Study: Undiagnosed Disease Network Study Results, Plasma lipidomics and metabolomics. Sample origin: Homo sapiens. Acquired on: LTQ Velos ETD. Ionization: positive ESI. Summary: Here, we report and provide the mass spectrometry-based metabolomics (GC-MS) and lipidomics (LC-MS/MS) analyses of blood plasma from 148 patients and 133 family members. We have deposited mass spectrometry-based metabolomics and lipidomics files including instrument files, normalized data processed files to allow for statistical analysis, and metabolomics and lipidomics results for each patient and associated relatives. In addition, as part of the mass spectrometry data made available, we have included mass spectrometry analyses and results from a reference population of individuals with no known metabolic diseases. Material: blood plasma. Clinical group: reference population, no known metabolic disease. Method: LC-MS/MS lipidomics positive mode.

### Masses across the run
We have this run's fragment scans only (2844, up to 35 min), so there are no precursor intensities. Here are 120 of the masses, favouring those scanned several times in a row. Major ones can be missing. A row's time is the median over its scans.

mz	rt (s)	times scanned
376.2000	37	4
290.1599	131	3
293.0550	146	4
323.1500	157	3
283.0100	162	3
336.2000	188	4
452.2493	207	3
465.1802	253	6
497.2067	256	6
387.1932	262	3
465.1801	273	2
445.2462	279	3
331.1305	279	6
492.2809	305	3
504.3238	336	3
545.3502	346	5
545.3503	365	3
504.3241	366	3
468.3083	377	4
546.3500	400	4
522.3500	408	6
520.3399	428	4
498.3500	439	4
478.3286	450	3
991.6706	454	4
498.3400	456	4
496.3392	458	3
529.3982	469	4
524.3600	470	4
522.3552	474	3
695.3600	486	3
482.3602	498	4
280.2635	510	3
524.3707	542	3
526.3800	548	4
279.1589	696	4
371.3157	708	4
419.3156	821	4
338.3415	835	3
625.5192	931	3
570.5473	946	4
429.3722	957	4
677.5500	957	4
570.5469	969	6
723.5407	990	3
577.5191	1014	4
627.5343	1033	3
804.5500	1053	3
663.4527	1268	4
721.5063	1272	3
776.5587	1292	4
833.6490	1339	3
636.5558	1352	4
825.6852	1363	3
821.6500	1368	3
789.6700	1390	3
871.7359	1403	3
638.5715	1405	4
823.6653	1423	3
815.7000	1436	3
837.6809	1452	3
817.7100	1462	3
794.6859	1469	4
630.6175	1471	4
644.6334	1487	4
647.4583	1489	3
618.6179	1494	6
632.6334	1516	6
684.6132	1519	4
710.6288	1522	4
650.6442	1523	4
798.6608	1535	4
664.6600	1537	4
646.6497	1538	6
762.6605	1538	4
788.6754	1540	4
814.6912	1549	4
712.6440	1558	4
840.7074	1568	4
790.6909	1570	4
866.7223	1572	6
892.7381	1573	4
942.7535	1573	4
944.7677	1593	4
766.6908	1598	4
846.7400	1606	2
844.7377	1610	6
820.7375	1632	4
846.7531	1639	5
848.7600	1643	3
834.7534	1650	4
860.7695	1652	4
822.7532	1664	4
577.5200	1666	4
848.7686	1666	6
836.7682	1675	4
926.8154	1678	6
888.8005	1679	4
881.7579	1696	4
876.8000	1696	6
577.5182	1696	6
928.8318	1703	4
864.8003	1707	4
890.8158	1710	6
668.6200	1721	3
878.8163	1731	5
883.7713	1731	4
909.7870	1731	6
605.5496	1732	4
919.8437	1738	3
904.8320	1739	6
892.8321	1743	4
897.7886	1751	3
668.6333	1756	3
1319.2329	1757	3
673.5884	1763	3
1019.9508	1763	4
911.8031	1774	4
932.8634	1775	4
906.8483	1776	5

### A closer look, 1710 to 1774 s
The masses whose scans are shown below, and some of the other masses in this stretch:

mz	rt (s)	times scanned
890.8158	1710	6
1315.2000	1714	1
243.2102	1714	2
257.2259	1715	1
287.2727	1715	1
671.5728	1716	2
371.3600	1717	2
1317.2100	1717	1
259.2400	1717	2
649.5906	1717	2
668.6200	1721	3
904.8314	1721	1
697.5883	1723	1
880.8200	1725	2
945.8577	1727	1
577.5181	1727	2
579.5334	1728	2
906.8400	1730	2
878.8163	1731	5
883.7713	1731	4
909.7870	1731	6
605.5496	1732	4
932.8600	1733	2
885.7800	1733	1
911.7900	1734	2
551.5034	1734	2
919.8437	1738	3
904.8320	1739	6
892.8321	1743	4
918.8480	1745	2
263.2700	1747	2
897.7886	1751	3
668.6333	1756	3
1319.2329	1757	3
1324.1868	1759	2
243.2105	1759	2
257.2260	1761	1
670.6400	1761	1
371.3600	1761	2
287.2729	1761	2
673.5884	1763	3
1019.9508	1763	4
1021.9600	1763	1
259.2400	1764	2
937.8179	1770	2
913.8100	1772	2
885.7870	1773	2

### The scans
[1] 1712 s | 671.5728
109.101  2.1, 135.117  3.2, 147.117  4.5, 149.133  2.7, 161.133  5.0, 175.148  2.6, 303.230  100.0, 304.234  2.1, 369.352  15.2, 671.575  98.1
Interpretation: [M+Na]+ of C45H76O2. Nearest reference: CE 18:2; the fit is partial. The chain is known only by its carbons and double bonds.
Peak formulas, by exact mass: 671.575 = C45H76NaO2+ (precursor) | 369.352 = C27H45+ | 303.230 = C18H32NaO2+ | 161.133 = C12H17+

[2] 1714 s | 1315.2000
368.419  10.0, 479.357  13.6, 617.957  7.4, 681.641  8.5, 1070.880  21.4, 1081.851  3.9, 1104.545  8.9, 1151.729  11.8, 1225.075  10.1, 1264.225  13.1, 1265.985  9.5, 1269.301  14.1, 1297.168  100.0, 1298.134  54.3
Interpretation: Composition C90H156NO4+; not identified further. Another ion of the same compound would help confirm this.

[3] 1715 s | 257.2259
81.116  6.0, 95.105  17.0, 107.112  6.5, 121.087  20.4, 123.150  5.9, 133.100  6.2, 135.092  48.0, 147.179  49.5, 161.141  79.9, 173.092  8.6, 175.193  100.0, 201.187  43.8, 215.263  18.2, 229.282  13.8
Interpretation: Composition C19H29+; not identified further. This scan alone may not settle the call. Much of the strong signal is not assigned to this ion.

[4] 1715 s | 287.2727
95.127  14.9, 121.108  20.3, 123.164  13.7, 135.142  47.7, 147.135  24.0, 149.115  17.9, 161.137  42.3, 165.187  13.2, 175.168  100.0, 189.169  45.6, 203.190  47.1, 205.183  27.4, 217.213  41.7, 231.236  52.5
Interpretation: Composition C21H35+; not identified further. This scan alone may not settle the call. Much of the strong signal is not assigned to this ion.

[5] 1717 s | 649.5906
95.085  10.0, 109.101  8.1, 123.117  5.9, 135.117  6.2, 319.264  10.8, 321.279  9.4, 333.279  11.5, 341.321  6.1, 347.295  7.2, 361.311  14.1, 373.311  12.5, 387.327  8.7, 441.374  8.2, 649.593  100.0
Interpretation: Elutes with scan 1, and the two masses fit one molecule, C45H76O2, as [M+Na]+ there and [M+H]+ here. A weak lead: CE 18:2, C45H76O2, [M+H]+.
Peak formulas, by exact mass: 649.593 = C45H77O2+ (precursor) | 441.374 = C30H49O2+ | 387.327 = C26H43O2+ | 373.311 = C25H41O2+ | 361.311 = C24H41O2+ | 347.295 = C23H39O2+ | 341.321 = C25H41+ | 333.279 = C22H37O2+ | 321.279 = C21H37O2+ | 319.264 = C21H35O2+ | 135.117 = C10H15+ | 123.117 = C9H15+ | 109.101 = C8H13+ | 95.085 = C7H11+

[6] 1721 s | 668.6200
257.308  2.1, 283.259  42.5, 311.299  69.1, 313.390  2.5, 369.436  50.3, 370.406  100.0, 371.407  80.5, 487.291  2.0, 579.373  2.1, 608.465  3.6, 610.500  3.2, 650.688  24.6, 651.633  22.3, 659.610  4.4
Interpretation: Tentative composition C41H82NO5+.

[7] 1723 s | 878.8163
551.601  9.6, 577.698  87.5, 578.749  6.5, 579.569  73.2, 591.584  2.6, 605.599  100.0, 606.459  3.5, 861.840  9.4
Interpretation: Tentative composition C55H108NO6+.

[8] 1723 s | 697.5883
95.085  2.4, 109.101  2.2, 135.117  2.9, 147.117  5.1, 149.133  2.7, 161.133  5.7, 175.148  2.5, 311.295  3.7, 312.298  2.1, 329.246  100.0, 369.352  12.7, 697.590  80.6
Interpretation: C47H78NaO2+; most likely C47H78O2 as [M+Na]+. No structure assigned.
Peak formulas, by exact mass: 697.590 = C47H78NaO2+ (precursor) | 369.352 = C27H45+ | 329.246 = C20H34NaO2+ | 161.133 = C12H17+ | 147.117 = C11H15+

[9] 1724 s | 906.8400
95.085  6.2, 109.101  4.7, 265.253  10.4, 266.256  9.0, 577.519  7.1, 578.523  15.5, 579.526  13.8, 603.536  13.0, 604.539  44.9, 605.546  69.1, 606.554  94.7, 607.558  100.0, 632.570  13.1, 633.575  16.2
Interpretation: Composition C57H110NO6+; not identified further. What was isolated is the M+2 isotope of that ion.

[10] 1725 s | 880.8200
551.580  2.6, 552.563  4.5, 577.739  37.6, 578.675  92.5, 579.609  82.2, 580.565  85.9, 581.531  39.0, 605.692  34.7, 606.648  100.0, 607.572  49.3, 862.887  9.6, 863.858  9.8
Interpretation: Tentative composition C55H108NO6+. What was isolated is the M+2 isotope of that ion.

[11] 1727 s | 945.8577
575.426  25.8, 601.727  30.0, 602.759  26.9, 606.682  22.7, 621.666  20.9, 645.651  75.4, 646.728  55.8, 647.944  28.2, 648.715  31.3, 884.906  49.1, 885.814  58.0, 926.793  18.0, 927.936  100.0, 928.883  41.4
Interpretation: Tentative composition C59H113N2O6+. Another ion of the same compound would help confirm this.

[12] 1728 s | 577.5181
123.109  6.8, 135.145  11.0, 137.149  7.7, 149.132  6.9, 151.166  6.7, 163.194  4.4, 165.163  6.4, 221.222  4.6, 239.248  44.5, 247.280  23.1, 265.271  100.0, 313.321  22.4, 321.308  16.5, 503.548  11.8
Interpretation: Composition C37H69O4+; not identified further. This scan alone may not settle the call. Much of the strong signal is not assigned to this ion.

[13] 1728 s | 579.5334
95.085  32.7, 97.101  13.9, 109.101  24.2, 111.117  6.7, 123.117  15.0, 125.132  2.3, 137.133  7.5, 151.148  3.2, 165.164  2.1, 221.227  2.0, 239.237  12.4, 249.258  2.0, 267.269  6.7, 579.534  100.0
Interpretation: Tentative composition C37H71O4+.
Peak formulas, by exact mass: 579.534 = C37H71O4+ (precursor) | 267.269 = C18H35O+ | 249.258 = C18H33+ | 239.237 = C16H31O+ | 221.227 = C16H29+ | 165.164 = C12H21+ | 151.148 = C11H19+ | 137.133 = C10H17+ | 125.132 = C9H17+ | 123.117 = C9H15+ | 111.117 = C8H15+ | 109.101 = C8H13+ | 97.101 = C7H13+ | 95.085 = C7H11+

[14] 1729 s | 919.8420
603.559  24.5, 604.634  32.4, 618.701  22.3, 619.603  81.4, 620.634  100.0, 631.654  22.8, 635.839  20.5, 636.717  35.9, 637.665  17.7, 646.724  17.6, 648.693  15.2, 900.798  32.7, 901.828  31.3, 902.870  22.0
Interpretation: Tentative composition C57H111N2O6+. Another ion of the same compound would help confirm this.

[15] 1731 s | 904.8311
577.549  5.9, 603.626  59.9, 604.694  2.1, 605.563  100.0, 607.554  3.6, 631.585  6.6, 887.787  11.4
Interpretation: Tentative composition C57H110NO6+.

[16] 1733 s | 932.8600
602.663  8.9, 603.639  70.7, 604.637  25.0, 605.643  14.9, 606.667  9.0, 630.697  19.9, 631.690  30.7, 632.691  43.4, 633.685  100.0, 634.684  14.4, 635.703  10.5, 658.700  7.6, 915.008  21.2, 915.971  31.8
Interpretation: Composition C59H114NO6+; not identified further. This scan alone may not settle the call.

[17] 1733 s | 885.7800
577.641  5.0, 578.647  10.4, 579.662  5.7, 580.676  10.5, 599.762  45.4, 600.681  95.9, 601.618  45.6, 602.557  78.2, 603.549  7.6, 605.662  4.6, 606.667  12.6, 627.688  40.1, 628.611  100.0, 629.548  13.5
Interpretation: Tentative composition C55H104NaO6+. What was isolated is the M+2 isotope of that ion.

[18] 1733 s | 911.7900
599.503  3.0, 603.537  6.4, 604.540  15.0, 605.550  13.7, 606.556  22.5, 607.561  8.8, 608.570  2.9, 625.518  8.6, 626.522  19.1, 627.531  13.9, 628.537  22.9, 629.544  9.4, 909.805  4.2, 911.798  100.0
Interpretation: Tentative composition C57H106NaO6+. What was isolated is the M+2 isotope of that ion.

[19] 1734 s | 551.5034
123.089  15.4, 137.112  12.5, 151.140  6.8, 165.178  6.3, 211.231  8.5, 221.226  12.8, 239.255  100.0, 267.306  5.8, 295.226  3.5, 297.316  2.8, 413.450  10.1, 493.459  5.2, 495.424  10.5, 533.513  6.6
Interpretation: Composition C35H67O4+; not identified further. This scan alone may not settle the call.

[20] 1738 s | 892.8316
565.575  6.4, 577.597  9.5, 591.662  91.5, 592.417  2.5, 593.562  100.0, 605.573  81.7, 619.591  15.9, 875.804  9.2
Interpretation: Tentative composition C56H110NO6+.

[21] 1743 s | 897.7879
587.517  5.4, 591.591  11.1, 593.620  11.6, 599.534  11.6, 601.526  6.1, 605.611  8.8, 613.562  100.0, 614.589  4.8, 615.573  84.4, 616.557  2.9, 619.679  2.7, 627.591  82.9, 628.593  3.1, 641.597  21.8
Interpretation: Tentative composition C56H106NaO6+. This scan alone may not settle the call.
Peak formulas, by exact mass: 627.591 = C39H79O5+ | 615.573 = C41H75O3+

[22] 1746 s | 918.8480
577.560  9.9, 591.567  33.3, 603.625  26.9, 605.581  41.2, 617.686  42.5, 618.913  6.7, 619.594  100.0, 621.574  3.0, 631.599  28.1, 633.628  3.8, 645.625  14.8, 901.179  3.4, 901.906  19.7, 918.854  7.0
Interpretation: Tentative composition C58H112NO6+.

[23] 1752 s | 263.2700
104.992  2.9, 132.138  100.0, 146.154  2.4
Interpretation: Tentative composition C14H35N2O2+.
Peak formulas, by exact mass: 132.138 = C7H18NO+

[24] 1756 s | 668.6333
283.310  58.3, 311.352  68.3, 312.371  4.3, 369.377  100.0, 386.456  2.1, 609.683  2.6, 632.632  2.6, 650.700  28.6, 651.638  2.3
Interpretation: Composition C45H82NO2+; not identified further. This scan alone may not settle the call. Much of the strong signal is not assigned to this ion.

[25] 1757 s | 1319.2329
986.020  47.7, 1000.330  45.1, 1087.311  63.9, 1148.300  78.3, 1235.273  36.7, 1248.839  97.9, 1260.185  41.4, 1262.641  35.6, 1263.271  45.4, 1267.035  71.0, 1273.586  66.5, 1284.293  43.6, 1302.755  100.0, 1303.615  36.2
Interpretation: Tentative composition C90H160NO4+. Another ion of the same compound would help confirm this.

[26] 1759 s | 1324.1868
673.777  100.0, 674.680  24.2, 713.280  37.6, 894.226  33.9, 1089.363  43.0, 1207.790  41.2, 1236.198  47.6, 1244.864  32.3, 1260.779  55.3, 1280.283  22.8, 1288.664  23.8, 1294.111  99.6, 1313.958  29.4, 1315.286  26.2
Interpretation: Tentative composition C90H156NaO4+. Another ion of the same compound would help confirm this.

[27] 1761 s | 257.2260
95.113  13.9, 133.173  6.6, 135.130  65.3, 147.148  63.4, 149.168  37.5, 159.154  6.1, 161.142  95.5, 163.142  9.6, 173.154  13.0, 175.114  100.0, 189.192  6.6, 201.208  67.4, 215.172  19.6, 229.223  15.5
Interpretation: Composition C19H29+; not identified further. This scan alone may not settle the call. Much of the strong signal is not assigned to this ion.

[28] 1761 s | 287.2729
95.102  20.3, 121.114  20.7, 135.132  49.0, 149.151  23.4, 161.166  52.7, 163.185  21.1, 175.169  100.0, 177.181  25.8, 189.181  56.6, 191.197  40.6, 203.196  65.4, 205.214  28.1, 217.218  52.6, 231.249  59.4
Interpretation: Composition C21H35+; not identified further. This scan alone may not settle the call. Much of the strong signal is not assigned to this ion.

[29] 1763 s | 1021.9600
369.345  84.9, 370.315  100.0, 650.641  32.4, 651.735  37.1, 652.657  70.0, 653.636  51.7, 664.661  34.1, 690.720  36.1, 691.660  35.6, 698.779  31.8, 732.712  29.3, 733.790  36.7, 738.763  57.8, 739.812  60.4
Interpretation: Tentative composition C72H123O2+. What was isolated is the M+2 isotope of that ion.

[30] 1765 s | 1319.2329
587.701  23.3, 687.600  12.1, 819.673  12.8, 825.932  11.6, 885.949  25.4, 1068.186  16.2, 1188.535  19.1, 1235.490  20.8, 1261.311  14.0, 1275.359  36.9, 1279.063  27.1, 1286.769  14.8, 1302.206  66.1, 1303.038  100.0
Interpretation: Tentative composition C90H160NO4+. Another ion of the same compound would help confirm this. Much of the strong signal is not assigned to this ion.

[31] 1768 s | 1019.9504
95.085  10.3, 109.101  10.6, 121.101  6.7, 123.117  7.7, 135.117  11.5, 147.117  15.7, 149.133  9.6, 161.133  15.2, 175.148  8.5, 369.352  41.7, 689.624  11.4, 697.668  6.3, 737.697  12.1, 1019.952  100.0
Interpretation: C72H123O2+; most likely C72H122O2 as [M+H]+. No structure assigned. This scan alone may not settle the call.
Ranked candidates for C72H122O2 [M+H]+: CC(C)CCCC(C)C1CCC2C3CC=C4CC(CCCCCCCCC=CCCCCCCCC(=O)OC5CCC6(C)C(=CCC7C6CCC6(C)C(C(C)CCCC(C)C)CCC76)C5)CCC4(C)C3CCC12C (0.25) | none of these (0.75)
Peak formulas, by exact mass: 1019.952 = C72H123O2+ (precursor) | 737.697 = C54H89+ | 689.624 = C48H81O2+ | 369.352 = C27H45+ | 175.148 = C13H19+ | 161.133 = C12H17+ | 149.133 = C11H17+ | 147.117 = C11H15+ | 135.117 = C10H15+ | 123.117 = C9H15+ | 121.101 = C9H13+ | 109.101 = C8H13+ | 95.085 = C7H11+

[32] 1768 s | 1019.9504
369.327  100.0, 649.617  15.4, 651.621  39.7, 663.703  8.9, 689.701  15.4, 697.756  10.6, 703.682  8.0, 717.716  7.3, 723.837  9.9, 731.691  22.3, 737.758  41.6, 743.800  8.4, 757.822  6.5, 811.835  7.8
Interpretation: Tentative composition C72H123O2+. This scan alone may not settle the call. Much of the strong signal is not assigned to this ion.

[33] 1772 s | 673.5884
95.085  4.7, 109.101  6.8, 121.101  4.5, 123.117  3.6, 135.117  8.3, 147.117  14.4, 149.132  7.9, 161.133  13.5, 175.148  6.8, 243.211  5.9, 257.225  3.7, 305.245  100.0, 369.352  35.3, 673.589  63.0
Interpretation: C45H78NaO2+; most likely C45H78O2 as [M+Na]+. No structure assigned. Likely class: Steroids and steroid derivatives.
Peak formulas, by exact mass: 673.589 = C45H78NaO2+ (precursor) | 369.352 = C27H45+ | 305.245 = C18H34NaO2+ | 243.211 = C18H27+ | 175.148 = C13H19+ | 161.133 = C12H17+ | 149.132 = C11H17+ | 147.117 = C11H15+ | 135.117 = C10H15+ | 121.101 = C9H13+ | 109.101 = C8H13+ | 95.085 = C7H11+

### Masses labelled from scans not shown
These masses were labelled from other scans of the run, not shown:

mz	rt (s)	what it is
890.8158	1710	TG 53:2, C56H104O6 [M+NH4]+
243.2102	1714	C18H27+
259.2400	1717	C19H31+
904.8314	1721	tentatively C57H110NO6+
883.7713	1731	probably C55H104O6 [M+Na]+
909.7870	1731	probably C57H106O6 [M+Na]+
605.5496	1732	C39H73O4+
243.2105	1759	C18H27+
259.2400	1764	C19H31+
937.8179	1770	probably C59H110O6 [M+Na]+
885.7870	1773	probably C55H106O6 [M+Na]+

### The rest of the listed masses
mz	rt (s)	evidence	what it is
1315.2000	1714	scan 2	probably C90H156NO4+
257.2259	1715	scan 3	probably C19H29+ (the spectrum may be mixed)
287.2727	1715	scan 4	probably C21H35+ (the spectrum may be mixed)
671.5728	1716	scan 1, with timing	probably [M+Na]+ of the molecule that gives 649.5906 (tentatively CE 18:2)
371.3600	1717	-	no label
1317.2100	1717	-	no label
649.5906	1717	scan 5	tentatively CE 18:2, C45H76O2 [M+H]+
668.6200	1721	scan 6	tentatively C41H82NO5+
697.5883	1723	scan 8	probably C47H78O2 [M+Na]+
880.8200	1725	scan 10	perhaps an isotope peak of C55H108NO6+
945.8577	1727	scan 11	tentatively C59H113N2O6+
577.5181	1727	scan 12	probably C37H69O4+ (the spectrum may be mixed)
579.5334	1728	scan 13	tentatively C37H71O4+
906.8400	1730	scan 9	perhaps an isotope peak of C57H110NO6+
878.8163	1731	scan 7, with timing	probably [M+NH4]+ of the molecule that gives 883.7713 (C55H104O6)
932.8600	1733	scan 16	probably C59H114NO6+
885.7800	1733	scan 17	perhaps an isotope peak of C55H104NaO6+
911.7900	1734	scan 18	perhaps an isotope peak of C57H106NaO6+
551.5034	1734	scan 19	probably C35H67O4+
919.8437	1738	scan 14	tentatively C57H111N2O6+
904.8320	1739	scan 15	tentatively C57H110NO6+
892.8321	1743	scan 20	tentatively C56H110NO6+
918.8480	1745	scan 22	tentatively C58H112NO6+
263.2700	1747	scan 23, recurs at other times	tentatively C14H35N2O2+ (perhaps background, or a peak's tail)
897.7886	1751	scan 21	tentatively C56H106NaO6+
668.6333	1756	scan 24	probably C45H82NO2+ (the spectrum may be mixed)
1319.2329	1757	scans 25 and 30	tentatively C90H160NO4+
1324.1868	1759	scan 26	tentatively C90H156NaO4+
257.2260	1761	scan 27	probably C19H29+ (the spectrum may be mixed)
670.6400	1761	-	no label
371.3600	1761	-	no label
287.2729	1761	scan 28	probably C21H35+ (the spectrum may be mixed)
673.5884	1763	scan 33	probably C45H78O2 [M+Na]+
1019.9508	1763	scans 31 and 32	probably C72H122O2 [M+H]+
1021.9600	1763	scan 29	perhaps an isotope peak of C72H123O2+
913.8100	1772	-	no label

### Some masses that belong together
- At 1717 s, 2 masses probably come from one molecule, tentatively CE 18:2 (C45H76O2): 649.5906 [M+H]+ and 671.5728 [M+Na]+.
- At 1731 s, 2 masses probably come from one molecule, C55H104O6: 883.7713 [M+Na]+ and 878.8163 [M+NH4]+.